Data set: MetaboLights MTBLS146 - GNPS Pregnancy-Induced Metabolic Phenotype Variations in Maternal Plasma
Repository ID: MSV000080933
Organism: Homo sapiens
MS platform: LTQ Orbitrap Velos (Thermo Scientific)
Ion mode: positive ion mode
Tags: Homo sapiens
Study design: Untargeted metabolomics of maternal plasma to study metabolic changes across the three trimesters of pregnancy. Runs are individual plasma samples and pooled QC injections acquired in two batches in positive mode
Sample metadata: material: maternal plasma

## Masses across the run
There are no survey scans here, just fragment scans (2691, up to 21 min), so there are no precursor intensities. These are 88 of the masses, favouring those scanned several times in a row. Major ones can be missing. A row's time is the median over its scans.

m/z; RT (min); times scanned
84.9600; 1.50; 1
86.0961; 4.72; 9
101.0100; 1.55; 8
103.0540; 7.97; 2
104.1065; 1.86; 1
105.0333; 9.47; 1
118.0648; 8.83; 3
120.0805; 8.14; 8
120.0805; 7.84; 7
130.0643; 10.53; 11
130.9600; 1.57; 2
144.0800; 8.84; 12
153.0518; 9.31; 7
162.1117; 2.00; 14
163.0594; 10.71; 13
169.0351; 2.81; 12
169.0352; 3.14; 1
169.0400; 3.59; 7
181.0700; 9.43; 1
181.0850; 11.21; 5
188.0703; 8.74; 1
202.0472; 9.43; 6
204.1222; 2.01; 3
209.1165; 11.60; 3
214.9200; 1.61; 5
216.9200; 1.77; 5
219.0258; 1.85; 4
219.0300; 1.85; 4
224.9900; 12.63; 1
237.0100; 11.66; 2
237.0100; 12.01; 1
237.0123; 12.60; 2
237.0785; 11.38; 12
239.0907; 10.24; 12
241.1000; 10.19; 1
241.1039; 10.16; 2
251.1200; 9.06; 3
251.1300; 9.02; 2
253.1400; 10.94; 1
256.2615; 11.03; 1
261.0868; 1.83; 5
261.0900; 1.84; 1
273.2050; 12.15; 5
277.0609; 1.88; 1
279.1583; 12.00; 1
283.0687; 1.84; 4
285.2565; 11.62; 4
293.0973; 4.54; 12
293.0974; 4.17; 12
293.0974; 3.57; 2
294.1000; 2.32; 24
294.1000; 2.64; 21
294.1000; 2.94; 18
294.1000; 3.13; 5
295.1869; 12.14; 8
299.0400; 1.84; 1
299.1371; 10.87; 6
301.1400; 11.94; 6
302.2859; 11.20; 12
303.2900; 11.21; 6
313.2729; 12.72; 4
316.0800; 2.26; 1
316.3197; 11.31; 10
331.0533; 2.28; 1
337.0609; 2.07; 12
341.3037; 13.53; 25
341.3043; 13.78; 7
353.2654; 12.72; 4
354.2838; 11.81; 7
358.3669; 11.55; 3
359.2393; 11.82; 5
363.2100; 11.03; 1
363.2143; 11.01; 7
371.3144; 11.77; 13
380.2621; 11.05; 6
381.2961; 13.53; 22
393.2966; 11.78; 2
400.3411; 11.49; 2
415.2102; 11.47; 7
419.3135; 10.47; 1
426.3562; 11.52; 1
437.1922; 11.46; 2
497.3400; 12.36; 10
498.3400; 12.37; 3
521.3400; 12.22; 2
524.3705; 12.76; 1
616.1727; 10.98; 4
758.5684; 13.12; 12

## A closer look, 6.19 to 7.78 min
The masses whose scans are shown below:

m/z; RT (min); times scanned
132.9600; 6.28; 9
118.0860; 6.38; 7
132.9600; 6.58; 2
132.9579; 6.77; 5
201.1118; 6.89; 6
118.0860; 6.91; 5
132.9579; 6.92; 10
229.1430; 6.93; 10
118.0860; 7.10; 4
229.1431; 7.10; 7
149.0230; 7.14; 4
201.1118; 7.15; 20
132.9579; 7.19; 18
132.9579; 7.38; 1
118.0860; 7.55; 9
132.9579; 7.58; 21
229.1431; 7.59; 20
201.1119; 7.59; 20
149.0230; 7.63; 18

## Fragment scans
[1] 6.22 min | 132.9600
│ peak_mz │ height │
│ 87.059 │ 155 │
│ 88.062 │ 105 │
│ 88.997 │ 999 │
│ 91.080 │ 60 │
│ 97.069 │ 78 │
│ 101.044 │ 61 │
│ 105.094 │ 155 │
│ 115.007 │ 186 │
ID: Reads as inorganic or metal-containing ion. This scan alone may not settle the call. (p = 0.78)

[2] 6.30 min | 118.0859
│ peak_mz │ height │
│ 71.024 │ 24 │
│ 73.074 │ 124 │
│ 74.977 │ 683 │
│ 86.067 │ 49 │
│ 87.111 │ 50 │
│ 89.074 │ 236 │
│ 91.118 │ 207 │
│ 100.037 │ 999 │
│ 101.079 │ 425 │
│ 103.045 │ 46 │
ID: Best ion formula, uncertain: C5H12NO2+. This scan alone may not settle the call. Much of the strong signal is not assigned to this ion.

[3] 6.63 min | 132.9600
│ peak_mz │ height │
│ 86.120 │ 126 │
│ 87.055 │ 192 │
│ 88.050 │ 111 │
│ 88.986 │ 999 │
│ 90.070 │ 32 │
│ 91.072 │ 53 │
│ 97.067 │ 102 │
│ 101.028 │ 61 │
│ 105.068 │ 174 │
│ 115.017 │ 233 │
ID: Reads as inorganic or metal-containing ion. This scan alone may not settle the call. (p = 0.78)

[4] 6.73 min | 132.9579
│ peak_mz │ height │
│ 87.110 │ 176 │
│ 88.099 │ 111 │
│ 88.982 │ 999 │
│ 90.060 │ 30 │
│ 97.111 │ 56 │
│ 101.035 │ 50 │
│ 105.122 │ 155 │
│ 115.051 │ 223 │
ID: Reads as inorganic or metal-containing ion. This scan alone may not settle the call. (p = 0.75)

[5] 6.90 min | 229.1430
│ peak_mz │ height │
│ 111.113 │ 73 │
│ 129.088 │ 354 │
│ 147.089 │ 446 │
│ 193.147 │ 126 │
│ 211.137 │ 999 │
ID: Best ion formula, uncertain: C12H21O4+. This scan alone may not settle the call. Much of the strong signal is not assigned to this ion.

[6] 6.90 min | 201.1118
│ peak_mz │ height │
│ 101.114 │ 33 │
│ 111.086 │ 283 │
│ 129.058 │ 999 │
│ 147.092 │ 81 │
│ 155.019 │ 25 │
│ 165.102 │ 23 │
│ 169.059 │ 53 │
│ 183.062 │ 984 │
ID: Best ion formula, uncertain: C10H17O4+. This scan alone may not settle the call. Much of the strong signal is not assigned to this ion.

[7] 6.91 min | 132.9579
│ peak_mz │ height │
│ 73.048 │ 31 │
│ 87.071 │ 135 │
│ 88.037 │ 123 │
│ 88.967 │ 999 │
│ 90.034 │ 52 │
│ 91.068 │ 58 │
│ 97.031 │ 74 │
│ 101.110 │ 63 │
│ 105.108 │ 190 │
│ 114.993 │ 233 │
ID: Reads as inorganic or metal-containing ion. This scan alone may not settle the call. (p = 0.77)

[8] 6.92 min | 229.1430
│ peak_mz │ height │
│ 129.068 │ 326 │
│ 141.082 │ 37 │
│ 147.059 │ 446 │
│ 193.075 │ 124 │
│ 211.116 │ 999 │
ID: Ion formula C12H21O4+; adduct and structure open. This scan alone may not settle the call. Much of the strong signal is not assigned to this ion.

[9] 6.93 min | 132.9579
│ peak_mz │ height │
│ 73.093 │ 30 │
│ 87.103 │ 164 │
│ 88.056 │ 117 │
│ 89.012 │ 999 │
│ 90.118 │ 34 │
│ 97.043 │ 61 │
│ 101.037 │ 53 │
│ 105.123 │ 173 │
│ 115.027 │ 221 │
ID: Reads as inorganic or metal-containing ion. This scan alone may not settle the call. (p = 0.75)

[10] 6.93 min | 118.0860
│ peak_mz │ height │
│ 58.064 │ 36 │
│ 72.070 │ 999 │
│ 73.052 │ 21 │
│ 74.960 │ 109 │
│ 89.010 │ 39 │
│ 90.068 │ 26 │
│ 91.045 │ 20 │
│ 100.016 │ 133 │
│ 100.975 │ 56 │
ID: Best ion formula, uncertain: C5H12NO2+. Much of the strong signal is not assigned to this ion.

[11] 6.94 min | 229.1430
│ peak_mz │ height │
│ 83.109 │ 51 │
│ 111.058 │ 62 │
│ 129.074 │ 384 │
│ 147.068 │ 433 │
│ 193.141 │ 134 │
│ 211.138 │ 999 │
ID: Best ion formula, uncertain: C12H21O4+. This scan alone may not settle the call. Much of the strong signal is not assigned to this ion.

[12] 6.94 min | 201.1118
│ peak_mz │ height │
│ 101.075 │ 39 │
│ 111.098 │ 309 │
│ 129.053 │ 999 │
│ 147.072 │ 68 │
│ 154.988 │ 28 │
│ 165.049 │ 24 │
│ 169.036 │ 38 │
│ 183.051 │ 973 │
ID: Best ion formula, uncertain: C10H17O4+. This scan alone may not settle the call. Much of the strong signal is not assigned to this ion.

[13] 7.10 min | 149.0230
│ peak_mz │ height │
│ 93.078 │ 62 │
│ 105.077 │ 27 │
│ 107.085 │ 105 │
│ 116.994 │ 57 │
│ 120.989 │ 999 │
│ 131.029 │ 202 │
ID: Best ion formula, uncertain: C8H5O3+. This scan alone may not settle the call. Much of the strong signal is not assigned to this ion.

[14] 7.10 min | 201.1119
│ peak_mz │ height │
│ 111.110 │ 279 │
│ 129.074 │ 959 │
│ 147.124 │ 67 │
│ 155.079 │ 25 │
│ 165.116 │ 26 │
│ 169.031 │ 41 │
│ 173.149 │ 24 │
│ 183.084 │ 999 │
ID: Best ion formula, uncertain: C10H17O4+. This scan alone may not settle the call. Much of the strong signal is not assigned to this ion.

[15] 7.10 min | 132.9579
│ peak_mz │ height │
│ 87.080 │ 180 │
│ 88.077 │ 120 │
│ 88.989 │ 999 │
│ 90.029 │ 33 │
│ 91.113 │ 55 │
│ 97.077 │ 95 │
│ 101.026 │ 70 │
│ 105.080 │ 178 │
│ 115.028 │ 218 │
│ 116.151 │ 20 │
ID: Reads as inorganic or metal-containing ion. This scan alone may not settle the call. (p = 0.77)

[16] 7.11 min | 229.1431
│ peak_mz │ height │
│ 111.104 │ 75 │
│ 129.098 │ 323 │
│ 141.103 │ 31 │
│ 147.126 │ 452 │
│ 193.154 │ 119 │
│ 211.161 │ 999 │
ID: Best ion formula, uncertain: C12H21O4+. This scan alone may not settle the call. Much of the strong signal is not assigned to this ion.

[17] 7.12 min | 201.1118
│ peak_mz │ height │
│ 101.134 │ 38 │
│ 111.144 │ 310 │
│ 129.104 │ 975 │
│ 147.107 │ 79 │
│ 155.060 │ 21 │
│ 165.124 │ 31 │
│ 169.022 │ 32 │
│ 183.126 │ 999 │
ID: Best ion formula, uncertain: C10H17O4+. This scan alone may not settle the call. Much of the strong signal is not assigned to this ion.

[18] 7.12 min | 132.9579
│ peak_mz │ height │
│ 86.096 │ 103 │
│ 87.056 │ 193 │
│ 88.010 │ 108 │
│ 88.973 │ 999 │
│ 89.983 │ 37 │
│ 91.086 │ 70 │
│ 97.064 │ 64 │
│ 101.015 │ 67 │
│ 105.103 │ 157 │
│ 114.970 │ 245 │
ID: Reads as inorganic or metal-containing ion. This scan alone may not settle the call. (p = 0.76)

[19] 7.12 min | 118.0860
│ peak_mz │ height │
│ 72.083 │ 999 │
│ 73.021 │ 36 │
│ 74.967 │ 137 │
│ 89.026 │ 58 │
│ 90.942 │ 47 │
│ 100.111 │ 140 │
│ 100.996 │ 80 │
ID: Ion formula C5H12NO2+; adduct and structure open.

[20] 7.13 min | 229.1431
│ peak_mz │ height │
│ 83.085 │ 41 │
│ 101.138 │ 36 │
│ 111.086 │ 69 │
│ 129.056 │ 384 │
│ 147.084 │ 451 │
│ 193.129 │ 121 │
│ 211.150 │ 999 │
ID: Best ion formula, uncertain: C12H21O4+. This scan alone may not settle the call. Much of the strong signal is not assigned to this ion.

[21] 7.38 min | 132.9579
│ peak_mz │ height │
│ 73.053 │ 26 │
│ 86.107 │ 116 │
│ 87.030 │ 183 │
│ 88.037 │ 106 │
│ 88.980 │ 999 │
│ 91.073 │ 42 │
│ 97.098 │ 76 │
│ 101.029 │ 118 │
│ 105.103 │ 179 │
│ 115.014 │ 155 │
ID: Reads as inorganic or metal-containing ion. This scan alone may not settle the call. (p = 0.71)

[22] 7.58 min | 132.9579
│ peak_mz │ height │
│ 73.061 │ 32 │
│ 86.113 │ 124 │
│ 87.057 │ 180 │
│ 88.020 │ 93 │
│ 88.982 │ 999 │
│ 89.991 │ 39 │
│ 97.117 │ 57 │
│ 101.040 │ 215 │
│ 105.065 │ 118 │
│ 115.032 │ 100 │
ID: Reads as inorganic or metal-containing ion. This scan alone may not settle the call. (p = 0.67)

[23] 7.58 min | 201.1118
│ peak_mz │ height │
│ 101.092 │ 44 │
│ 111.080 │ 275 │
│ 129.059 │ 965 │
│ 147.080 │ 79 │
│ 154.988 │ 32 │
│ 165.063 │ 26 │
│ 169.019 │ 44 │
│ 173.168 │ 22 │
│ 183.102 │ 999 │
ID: Mass differences fit H2O to 183.102. Best ion formula, uncertain: C10H17O4+. This scan alone may not settle the call. (p = 0.69)

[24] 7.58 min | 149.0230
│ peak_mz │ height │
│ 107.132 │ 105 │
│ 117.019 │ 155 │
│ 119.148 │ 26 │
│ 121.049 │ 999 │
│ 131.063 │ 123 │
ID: Best ion formula, uncertain: C8H5O3+. This scan alone may not settle the call. Much of the strong signal is not assigned to this ion.

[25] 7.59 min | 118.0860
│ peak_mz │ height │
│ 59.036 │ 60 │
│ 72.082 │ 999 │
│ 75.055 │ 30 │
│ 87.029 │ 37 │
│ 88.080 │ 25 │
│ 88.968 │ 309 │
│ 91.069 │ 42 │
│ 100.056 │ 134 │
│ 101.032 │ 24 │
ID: Mass differences fit CH2O2 to 72.082. Best ion formula, uncertain: C5H12NO2+. (p = 0.89) Likely class: Carboxylic acids and derivatives.

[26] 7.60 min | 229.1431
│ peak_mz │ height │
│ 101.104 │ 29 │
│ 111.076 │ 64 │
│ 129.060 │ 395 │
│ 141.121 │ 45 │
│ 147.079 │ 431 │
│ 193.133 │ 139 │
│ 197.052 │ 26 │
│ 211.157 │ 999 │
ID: Best ion formula, uncertain: C12H21O4+. This scan alone may not settle the call. Much of the strong signal is not assigned to this ion.

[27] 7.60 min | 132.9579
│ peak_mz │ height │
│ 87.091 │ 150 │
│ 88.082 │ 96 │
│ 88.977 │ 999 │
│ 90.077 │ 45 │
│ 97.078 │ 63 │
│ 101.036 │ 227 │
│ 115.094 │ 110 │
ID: Reads as inorganic or metal-containing ion. This scan alone may not settle the call. (p = 0.63)

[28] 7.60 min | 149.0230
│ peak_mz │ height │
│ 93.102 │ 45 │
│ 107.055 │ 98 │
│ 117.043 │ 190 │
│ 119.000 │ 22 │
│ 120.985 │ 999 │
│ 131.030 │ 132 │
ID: Best ion formula, uncertain: C8H5O3+. This scan alone may not settle the call. Much of the strong signal is not assigned to this ion.

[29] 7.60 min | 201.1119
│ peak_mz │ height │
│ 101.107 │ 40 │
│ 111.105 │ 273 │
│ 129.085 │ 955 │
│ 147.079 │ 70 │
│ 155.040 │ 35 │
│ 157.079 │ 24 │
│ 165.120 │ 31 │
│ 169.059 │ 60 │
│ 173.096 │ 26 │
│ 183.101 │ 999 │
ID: Mass differences fit H2O to 183.101. Best ion formula, uncertain: C10H17O4+. This scan alone may not settle the call. Much of the strong signal is not assigned to this ion.

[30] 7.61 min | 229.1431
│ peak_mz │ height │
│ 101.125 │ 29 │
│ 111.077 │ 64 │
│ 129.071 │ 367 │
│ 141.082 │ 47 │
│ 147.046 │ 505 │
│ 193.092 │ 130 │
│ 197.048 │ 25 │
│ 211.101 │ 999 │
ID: Best ion formula, uncertain: C12H21O4+. This scan alone may not settle the call. Much of the strong signal is not assigned to this ion.

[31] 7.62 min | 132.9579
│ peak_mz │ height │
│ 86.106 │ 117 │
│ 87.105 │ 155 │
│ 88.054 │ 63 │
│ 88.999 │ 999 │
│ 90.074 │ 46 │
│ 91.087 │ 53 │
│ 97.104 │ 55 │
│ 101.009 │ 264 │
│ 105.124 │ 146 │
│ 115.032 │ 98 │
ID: Reads as inorganic or metal-containing ion. This scan alone may not settle the call. (p = 0.75)

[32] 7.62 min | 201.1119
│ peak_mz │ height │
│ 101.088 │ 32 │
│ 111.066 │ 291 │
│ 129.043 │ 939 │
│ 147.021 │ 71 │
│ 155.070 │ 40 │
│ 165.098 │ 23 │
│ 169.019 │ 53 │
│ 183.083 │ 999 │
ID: Best ion formula, uncertain: C10H17O4+. This scan alone may not settle the call. Much of the strong signal is not assigned to this ion.

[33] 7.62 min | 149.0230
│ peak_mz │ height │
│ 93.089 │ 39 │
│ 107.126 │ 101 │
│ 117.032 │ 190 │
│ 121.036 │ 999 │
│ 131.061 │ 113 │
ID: Best ion formula, uncertain: C8H5O3+. This scan alone may not settle the call. Much of the strong signal is not assigned to this ion.

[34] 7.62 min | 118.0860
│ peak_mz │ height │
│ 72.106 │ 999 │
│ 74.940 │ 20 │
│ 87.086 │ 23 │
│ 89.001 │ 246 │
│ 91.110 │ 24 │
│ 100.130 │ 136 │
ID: Best ion formula, uncertain: C5H12NO2+. This scan alone may not settle the call. Much of the strong signal is not assigned to this ion.

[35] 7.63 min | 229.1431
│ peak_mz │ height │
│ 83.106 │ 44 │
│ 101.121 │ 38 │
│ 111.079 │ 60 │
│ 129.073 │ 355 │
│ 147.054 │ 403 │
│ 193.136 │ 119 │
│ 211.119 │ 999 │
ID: Ion formula C12H21O4+; adduct and structure open. This scan alone may not settle the call. Much of the strong signal is not assigned to this ion.

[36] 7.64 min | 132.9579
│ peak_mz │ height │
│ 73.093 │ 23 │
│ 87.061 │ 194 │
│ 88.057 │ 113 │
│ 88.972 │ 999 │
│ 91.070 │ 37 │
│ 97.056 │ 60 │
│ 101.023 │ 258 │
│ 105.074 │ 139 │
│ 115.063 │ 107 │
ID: Reads as inorganic or metal-containing ion. This scan alone may not settle the call. (p = 0.69)

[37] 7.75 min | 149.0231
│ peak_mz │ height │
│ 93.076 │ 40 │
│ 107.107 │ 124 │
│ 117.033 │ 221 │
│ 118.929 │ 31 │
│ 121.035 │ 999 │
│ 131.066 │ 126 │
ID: Best ion formula, uncertain: C8H5O3+. This scan alone may not settle the call. Much of the strong signal is not assigned to this ion.

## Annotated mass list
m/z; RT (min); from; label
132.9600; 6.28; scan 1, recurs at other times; probably an inorganic or metal-containing ion (perhaps background, or a peak's tail)
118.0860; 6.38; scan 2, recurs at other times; tentatively C5H12NO2+ (the spectrum may be mixed) (perhaps background, or a peak's tail)
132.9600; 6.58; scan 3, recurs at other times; probably an inorganic or metal-containing ion (perhaps background, or a peak's tail)
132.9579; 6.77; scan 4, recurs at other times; probably an inorganic or metal-containing ion (perhaps background, or a peak's tail)
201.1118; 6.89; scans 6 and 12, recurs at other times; tentatively C10H17O4+ (the spectrum may be mixed) (perhaps background, or a peak's tail)
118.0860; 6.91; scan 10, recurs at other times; tentatively C5H12NO2+ (the spectrum may be mixed) (perhaps background, or a peak's tail)
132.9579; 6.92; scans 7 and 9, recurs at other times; probably an inorganic or metal-containing ion (perhaps background, or a peak's tail)
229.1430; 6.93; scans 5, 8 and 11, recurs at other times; tentatively C12H21O4+ (the spectrum may be mixed) (perhaps background, or a peak's tail)
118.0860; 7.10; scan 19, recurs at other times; probably C5H12NO2+ (perhaps background, or a peak's tail)
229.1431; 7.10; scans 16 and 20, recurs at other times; tentatively C12H21O4+ (the spectrum may be mixed) (perhaps background, or a peak's tail)
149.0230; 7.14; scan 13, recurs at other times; tentatively C8H5O3+ (the spectrum may be mixed) (perhaps background, or a peak's tail)
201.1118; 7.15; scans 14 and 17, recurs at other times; tentatively C10H17O4+ (the spectrum may be mixed) (perhaps background, or a peak's tail)
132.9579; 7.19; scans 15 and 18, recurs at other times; probably an inorganic or metal-containing ion (perhaps background, or a peak's tail)
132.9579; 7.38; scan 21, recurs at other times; probably an inorganic or metal-containing ion (perhaps background, or a peak's tail)
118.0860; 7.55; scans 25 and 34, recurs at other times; tentatively C5H12NO2+ (perhaps background, or a peak's tail)
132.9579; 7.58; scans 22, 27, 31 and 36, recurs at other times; probably an inorganic or metal-containing ion (perhaps background, or a peak's tail)
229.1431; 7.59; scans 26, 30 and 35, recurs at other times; tentatively C12H21O4+ (the spectrum may be mixed) (perhaps background, or a peak's tail)
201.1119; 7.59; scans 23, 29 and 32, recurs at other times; tentatively C10H17O4+ (perhaps background, or a peak's tail)
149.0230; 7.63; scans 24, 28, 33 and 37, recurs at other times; tentatively C8H5O3+ (the spectrum may be mixed) (perhaps background, or a peak's tail)